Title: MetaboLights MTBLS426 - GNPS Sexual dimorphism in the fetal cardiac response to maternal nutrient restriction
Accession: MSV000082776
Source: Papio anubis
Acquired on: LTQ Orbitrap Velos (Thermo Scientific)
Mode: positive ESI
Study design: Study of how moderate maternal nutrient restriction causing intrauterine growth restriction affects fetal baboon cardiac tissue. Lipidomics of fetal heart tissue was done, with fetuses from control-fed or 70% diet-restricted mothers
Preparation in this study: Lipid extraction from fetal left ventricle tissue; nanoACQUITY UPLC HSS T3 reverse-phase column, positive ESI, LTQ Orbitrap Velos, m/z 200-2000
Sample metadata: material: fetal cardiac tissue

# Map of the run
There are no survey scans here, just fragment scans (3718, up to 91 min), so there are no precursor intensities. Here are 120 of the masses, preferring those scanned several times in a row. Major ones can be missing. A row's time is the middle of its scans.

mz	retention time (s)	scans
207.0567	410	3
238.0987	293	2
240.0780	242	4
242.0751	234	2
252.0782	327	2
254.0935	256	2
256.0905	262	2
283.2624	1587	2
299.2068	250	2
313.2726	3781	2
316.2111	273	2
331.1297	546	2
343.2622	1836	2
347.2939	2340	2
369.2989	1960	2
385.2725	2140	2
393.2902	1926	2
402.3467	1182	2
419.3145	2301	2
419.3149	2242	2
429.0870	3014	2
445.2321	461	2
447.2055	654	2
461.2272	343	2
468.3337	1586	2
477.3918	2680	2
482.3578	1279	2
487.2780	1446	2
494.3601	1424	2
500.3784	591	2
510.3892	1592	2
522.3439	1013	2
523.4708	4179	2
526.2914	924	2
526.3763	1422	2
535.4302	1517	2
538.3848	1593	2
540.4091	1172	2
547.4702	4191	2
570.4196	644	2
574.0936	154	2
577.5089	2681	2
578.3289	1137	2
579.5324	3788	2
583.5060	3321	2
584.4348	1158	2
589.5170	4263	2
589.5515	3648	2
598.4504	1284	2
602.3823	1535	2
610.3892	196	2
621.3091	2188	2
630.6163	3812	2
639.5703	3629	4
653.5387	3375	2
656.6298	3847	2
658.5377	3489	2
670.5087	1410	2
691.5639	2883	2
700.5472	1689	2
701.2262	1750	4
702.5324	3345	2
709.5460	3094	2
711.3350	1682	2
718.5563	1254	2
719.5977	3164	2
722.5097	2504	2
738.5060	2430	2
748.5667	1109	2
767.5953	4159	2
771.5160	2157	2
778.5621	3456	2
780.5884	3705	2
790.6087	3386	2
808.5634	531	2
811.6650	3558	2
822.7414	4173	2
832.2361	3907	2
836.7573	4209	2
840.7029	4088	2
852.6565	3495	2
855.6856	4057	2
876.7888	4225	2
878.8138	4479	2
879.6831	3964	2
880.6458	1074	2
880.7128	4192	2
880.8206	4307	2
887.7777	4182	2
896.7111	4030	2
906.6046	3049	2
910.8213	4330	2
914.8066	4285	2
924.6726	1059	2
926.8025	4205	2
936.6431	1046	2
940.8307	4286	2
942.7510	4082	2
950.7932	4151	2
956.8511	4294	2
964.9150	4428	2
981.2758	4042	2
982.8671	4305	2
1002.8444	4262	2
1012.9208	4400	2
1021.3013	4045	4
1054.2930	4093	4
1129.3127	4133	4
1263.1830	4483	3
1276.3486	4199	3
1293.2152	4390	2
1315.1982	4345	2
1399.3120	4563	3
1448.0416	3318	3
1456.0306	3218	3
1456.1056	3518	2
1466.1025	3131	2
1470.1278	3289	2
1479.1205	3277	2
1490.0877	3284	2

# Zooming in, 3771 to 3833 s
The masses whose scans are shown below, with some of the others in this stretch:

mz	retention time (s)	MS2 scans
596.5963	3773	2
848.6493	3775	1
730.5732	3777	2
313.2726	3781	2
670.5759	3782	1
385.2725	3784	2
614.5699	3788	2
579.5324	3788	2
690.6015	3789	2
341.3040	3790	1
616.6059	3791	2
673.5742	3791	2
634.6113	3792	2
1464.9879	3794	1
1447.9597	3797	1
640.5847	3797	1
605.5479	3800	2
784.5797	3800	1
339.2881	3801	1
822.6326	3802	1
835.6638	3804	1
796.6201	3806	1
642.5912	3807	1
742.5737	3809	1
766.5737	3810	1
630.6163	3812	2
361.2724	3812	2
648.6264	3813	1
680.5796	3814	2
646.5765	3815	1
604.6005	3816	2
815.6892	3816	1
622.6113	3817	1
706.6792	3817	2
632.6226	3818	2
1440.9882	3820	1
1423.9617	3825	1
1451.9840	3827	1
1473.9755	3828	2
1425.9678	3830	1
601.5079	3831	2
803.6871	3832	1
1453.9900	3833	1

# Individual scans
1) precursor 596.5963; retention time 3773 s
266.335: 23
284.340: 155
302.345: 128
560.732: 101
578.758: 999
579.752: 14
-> Tentative composition C38H78NO3+. Some main peaks are unassigned, so the spectrum may be mixed.

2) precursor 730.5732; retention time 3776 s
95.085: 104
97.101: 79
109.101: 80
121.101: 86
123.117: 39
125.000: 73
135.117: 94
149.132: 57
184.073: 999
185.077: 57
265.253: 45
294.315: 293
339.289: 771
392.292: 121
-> Composition C41H81NO7P+; not identified further. Confidence 0.99. Likely class: Glycerophospholipids.
Peaks:
339.289 C21H39O3+
294.315 C20H40N+
265.253 C18H33O+
184.073 C5H15NO4P+
149.132 C11H17+
135.117 C10H15+
125.000 C2H6O4P+
121.101 C9H13+
109.101 C8H13+
97.101 C7H13+
95.085 C7H11+

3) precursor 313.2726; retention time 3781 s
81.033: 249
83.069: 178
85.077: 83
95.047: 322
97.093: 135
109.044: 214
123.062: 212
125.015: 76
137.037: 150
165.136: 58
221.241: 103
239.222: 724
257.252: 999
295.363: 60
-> Composition C19H37O3+; not identified further. A better scan would help confirm this. Some main peaks are unassigned, so the spectrum may be mixed.

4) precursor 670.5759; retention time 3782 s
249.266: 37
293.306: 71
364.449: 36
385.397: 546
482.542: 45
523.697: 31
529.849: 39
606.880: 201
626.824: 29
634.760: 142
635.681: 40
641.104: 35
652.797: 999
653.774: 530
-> Reads as inorganic or metal-containing ion. Confidence 0.65.

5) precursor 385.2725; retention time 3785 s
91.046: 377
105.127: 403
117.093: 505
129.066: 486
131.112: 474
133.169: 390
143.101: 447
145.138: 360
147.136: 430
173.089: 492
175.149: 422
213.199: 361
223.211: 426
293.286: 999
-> Tentative composition C25H37O3+. Some main peaks are unassigned, so the spectrum may be mixed.

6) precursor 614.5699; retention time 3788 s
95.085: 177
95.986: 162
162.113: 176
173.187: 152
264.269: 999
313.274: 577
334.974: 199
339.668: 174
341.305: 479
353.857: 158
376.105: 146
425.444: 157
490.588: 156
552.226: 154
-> Composition C37H76NO5+; not identified further. Confidence 1.00. Likely class: Glycerolipids.
Peaks:
341.305 C21H41O3+
313.274 C19H37O3+
264.269 C18H34N+
162.113 C7H16NO3+
95.085 C7H11+

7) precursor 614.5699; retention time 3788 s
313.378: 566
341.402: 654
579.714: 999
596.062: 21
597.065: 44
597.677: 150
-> Composition C37H76NO5+; not identified further. A better scan would help confirm this. Some main peaks are unassigned, so the spectrum may be mixed.

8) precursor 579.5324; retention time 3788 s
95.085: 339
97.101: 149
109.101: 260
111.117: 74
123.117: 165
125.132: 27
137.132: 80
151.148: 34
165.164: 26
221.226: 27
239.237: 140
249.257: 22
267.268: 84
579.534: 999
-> Tentative composition C37H71O4+.
Peaks:
579.534 C37H71O4+ precursor
267.268 C18H35O+
249.257 C18H33+
239.237 C16H31O+
221.226 C16H29+
165.164 C12H21+
151.148 C11H19+
137.132 C10H17+
125.132 C9H17+
123.117 C9H15+
111.117 C8H15+
109.101 C8H13+
97.101 C7H13+
95.085 C7H11+

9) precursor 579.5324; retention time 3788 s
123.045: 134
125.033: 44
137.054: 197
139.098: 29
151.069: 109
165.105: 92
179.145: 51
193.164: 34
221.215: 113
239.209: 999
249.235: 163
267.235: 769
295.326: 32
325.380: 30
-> Composition C37H71O4+; not identified further. A better scan would help confirm this. Some main peaks are unassigned, so the spectrum may be mixed.

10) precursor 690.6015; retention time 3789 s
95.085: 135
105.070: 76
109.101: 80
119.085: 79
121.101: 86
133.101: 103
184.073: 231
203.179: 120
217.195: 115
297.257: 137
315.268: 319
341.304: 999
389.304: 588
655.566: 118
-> Lipid: DG 18:0_22:4 (C43H76O5, [M+NH4]+). Chain lengths come from the fragments; sn-positions and double-bond positions are open.
Peaks:
655.566 C43H75O4+
389.304 C25H41O3+
341.304 C21H41O3+
315.268 C22H35O+
297.257 C22H33+
217.195 C16H25+
203.179 C15H23+
133.101 C10H13+
121.101 C9H13+
119.085 C9H11+
109.101 C8H13+
105.070 C8H9+
95.085 C7H11+

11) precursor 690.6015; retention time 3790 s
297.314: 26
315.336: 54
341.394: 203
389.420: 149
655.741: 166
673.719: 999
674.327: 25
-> Composition C43H80NO5+; not identified further. A better scan would help confirm this. Some main peaks are unassigned, so the spectrum may be mixed.

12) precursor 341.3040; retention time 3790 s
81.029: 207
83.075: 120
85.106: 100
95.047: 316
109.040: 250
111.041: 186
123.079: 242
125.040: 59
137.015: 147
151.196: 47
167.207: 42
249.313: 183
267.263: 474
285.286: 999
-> Composition C21H41O3+; not identified further. A better scan would help confirm this. Some main peaks are unassigned, so the spectrum may be mixed.

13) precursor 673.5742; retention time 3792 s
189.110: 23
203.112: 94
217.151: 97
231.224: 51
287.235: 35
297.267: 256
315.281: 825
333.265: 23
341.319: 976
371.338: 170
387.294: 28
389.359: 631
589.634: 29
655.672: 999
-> Elutes with scan 10, and together they fit one molecule, C43H76O5, as [M+NH4]+ there and [M+H]+ here. The ion is then C43H77O5+.

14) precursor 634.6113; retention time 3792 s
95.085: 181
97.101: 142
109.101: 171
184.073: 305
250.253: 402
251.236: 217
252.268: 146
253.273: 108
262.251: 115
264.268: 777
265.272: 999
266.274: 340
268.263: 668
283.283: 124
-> ceramide; Cer 41:2;O2; C41H79NO3; [M+H]+. Only the total of carbons and double bonds is known.
Peaks:
268.263 C17H34NO+
264.268 C18H34N+
262.251 C18H32N+
252.268 C17H34N+
251.236 C17H31O+
250.253 C17H32N+
109.101 C8H13+
97.101 C7H13+
95.085 C7H11+

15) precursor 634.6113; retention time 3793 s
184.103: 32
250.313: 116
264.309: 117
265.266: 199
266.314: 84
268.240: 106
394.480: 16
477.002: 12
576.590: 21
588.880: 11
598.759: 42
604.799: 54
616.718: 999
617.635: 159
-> Composition C41H80NO3+; not identified further. A better scan would help confirm this. Some main peaks are unassigned, so the spectrum may be mixed.

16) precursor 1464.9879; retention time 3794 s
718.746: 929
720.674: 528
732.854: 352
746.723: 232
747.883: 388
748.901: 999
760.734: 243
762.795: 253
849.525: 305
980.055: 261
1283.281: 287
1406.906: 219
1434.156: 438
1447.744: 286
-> Tentative composition C81H144NO17P2+. Some main peaks are unassigned, so the spectrum may be mixed.

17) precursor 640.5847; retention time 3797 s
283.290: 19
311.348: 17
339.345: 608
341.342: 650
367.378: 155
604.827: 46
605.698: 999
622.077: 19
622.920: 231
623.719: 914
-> Tentative composition C39H78NO5+. Some main peaks are unassigned, so the spectrum may be mixed.

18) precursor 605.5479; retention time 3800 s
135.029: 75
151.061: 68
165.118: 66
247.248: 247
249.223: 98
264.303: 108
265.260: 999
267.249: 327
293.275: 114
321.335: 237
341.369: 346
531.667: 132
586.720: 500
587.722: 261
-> Tentative composition C39H73O4+. Some main peaks are unassigned, so the spectrum may be mixed.

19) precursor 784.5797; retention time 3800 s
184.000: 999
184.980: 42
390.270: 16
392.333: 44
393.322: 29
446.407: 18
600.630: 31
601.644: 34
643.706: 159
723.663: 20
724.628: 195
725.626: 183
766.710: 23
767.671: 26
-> Likely formula C44H82NO8P ([M+H]+, ion C44H83NO8P+). A better scan would help confirm this. Confidence 0.73.
Peaks:
184.000 C3H7NO6P+

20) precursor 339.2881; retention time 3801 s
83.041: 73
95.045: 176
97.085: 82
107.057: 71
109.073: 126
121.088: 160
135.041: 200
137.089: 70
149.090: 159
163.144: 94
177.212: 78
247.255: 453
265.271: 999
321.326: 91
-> Tentative composition C21H39O3+. A better scan would help confirm this. Some main peaks are unassigned, so the spectrum may be mixed.

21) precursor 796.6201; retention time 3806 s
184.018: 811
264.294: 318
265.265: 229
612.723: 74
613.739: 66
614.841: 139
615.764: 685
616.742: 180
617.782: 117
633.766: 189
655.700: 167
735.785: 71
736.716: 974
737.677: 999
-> Tentative composition C46H87NO7P+. Some main peaks are unassigned, so the spectrum may be mixed.

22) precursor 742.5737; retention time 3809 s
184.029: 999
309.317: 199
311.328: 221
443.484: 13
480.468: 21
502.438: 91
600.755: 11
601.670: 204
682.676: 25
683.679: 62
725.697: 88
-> Tentative composition C42H81NO7P+. Confidence 0.66.
Peaks:
502.438 C29H61NO3P+
309.317 C21H41O+
184.029 C8H9O3P+•

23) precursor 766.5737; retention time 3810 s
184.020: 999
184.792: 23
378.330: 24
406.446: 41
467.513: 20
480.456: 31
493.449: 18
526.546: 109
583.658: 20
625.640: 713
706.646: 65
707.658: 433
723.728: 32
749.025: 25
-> Tentative composition C44H81NO7P+. A better scan would help confirm this. Some main peaks are unassigned, so the spectrum may be mixed.

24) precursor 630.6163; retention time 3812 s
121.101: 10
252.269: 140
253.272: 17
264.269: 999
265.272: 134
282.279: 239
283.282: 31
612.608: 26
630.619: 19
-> Composition C42H80NO2+; not identified further. Confidence 1.00. Likely class: Sphingolipids.
Peaks:
630.619 C42H80NO2+ precursor
282.279 C18H36NO+
264.269 C18H34N+
252.269 C17H34N+

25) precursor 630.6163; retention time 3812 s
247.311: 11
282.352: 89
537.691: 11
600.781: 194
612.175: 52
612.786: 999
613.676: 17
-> Composition C42H80NO2+; not identified further. A better scan would help confirm this. Some main peaks are unassigned, so the spectrum may be mixed.

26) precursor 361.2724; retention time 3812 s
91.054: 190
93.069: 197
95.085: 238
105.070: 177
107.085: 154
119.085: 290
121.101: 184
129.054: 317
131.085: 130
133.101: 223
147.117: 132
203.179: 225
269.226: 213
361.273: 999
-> Composition C23H37O3+; not identified further. Confidence 1.00.
Peaks:
361.273 C23H37O3+ precursor
269.226 C20H29+
203.179 C15H23+
147.117 C11H15+
133.101 C10H13+
131.085 C10H11+
129.054 C6H9O3+
121.101 C9H13+
119.085 C9H11+
107.085 C8H11+
105.070 C8H9+
95.085 C7H11+
93.069 C7H9+
91.054 C7H7+

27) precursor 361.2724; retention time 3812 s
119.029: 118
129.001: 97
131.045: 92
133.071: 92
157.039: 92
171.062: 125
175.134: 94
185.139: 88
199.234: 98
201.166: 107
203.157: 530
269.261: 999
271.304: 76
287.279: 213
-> Tentative composition C23H37O3+. Some main peaks are unassigned, so the spectrum may be mixed.

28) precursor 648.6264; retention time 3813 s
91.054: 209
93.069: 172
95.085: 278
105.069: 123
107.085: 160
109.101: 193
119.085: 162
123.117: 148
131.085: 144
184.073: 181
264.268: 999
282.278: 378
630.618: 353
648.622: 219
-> [M+H]+ of Cer 18:1;O2/24:1, C42H81NO3 (rule-based lipid annotation). Double-bond positions are not determined.
Peaks:
648.622 C42H82NO3+ precursor
630.618 C42H80NO2+
282.278 C18H36NO+
264.268 C18H34N+
131.085 C10H11+
123.117 C9H15+
119.085 C9H11+
109.101 C8H13+
107.085 C8H11+
105.069 C8H9+
95.085 C7H11+
93.069 C7H9+
91.054 C7H7+

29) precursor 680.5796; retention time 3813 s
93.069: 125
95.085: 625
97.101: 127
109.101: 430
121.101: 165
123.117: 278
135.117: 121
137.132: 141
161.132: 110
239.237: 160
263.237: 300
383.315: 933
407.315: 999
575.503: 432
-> Tentative composition C41H78NO6+.
Peaks:
575.503 C37H67O4+
407.315 C25H43O4+
383.315 C23H43O4+
263.237 C18H31O+
239.237 C16H31O+
161.132 C12H17+
137.132 C10H17+
135.117 C10H15+
123.117 C9H15+
121.101 C9H13+
109.101 C8H13+
97.101 C7H13+
95.085 C7H11+
93.069 C7H9+

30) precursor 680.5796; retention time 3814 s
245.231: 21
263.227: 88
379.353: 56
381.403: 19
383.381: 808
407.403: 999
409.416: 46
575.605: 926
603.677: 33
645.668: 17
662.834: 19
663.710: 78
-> Composition C41H78NO6+; not identified further. A better scan would help confirm this. Some main peaks are unassigned, so the spectrum may be mixed.

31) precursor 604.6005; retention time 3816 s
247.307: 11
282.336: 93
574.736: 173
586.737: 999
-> Reads as inorganic or metal-containing ion. Confidence 0.65.

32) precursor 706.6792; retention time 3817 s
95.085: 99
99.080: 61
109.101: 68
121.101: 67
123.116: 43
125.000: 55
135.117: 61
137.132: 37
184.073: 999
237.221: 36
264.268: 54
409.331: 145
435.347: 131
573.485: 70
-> Low-mass fragments fit 135.117 C10H15+, 121.101 C9H13+, 109.101 C8H13+, 95.085 C7H11+.

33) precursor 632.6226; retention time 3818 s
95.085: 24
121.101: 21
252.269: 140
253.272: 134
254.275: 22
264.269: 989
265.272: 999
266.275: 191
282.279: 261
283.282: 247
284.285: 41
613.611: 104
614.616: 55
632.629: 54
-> Tentative composition C42H80NO2+. What was isolated is the M+2 isotope of that ion.

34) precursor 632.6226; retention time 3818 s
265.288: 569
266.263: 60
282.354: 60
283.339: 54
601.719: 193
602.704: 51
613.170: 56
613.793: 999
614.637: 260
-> Tentative composition C42H80NO2+. What was isolated is the M+2 isotope of that ion.

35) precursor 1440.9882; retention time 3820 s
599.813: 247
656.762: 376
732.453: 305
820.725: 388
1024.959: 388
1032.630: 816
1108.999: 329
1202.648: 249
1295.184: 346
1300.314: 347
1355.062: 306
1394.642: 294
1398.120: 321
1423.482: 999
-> Tentative composition C79H144NO17P2+. Some main peaks are unassigned, so the spectrum may be mixed.

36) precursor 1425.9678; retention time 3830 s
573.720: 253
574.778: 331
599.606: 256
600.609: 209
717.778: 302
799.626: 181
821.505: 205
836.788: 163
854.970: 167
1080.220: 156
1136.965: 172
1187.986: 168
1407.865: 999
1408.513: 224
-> Tentative composition C79H143O17P2+. This ion alone may not settle the call. Some main peaks are unassigned, so the spectrum may be mixed.

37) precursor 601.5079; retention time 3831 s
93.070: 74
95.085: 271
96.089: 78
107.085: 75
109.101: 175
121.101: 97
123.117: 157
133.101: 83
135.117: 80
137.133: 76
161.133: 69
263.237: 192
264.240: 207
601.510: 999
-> Low-mass fragments fit 161.133 C12H17+, 137.133 C10H17+, 135.117 C10H15+, 133.101 C10H13+, 123.117 C9H15+, 121.101 C9H13+, 109.101 C8H13+, 107.085 C8H11+, 95.085 C7H11+, 93.070 C7H9+.

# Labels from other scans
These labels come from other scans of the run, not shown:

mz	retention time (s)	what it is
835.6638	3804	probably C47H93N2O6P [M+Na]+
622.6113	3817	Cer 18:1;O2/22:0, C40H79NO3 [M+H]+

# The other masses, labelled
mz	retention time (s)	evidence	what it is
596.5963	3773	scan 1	tentatively C38H78NO3+ (the spectrum may be mixed)
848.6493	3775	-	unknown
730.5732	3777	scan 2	C41H81NO7P+
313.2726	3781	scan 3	probably C19H37O3+ (the spectrum may be mixed)
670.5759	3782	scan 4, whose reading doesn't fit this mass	unknown
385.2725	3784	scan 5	tentatively C25H37O3+ (the spectrum may be mixed)
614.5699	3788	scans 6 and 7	C37H76NO5+
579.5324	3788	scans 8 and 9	tentatively C37H71O4+
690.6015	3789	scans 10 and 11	DG 18:0_22:4, C43H76O5 [M+NH4]+
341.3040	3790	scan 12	probably C21H41O3+ (the spectrum may be mixed)
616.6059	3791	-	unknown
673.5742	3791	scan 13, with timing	probably [M+H]+ of the molecule that gives 690.6015 (DG 18:0_22:4)
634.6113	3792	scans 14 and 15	Cer 41:2;O2, C41H79NO3 [M+H]+
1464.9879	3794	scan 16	tentatively C81H144NO17P2+ (the spectrum may be mixed)
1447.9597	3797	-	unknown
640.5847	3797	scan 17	tentatively C39H78NO5+ (the spectrum may be mixed)
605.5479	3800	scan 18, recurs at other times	tentatively C39H73O4+ (the spectrum may be mixed) (perhaps background, or a peak's tail)
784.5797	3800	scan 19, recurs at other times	probably C44H82NO8P [M+H]+ (perhaps background, or a peak's tail)
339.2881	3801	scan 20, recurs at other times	tentatively C21H39O3+ (the spectrum may be mixed) (perhaps background, or a peak's tail)
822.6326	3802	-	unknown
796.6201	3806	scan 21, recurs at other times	tentatively C46H87NO7P+ (the spectrum may be mixed) (perhaps background, or a peak's tail)
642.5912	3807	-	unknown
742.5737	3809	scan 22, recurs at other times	tentatively C42H81NO7P+ (perhaps background, or a peak's tail)
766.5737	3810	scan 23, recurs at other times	tentatively C44H81NO7P+ (the spectrum may be mixed) (perhaps background, or a peak's tail)
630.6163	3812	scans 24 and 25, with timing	probably [M+H-H2O]+ of the molecule that gives 648.6264 (Cer 18:1;O2/24:1)
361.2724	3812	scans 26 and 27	C23H37O3+
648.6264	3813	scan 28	Cer 18:1;O2/24:1, C42H81NO3 [M+H]+
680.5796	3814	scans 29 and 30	tentatively C41H78NO6+
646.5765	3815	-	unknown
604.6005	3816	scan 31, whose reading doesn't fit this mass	unknown
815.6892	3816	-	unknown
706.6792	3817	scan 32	unknown
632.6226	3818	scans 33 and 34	perhaps an isotope peak of C42H80NO2+
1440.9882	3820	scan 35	tentatively C79H144NO17P2+ (the spectrum may be mixed)
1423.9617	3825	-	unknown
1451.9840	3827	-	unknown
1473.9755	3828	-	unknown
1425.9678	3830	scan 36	tentatively C79H143O17P2+ (the spectrum may be mixed)
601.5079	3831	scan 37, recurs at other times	unknown (perhaps background, or a peak's tail)
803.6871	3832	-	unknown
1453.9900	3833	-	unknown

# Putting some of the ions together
- At 3789 s, 2 masses probably come from one molecule, DG 18:0_22:4 (C43H76O5): 690.6015 [M+NH4]+ and 673.5742 [M+H]+.
- At 3813 s, 2 masses probably come from one molecule, Cer 18:1;O2/24:1 (C42H81NO3): 648.6264 [M+H]+ and 630.6163 [M+H-H2O]+.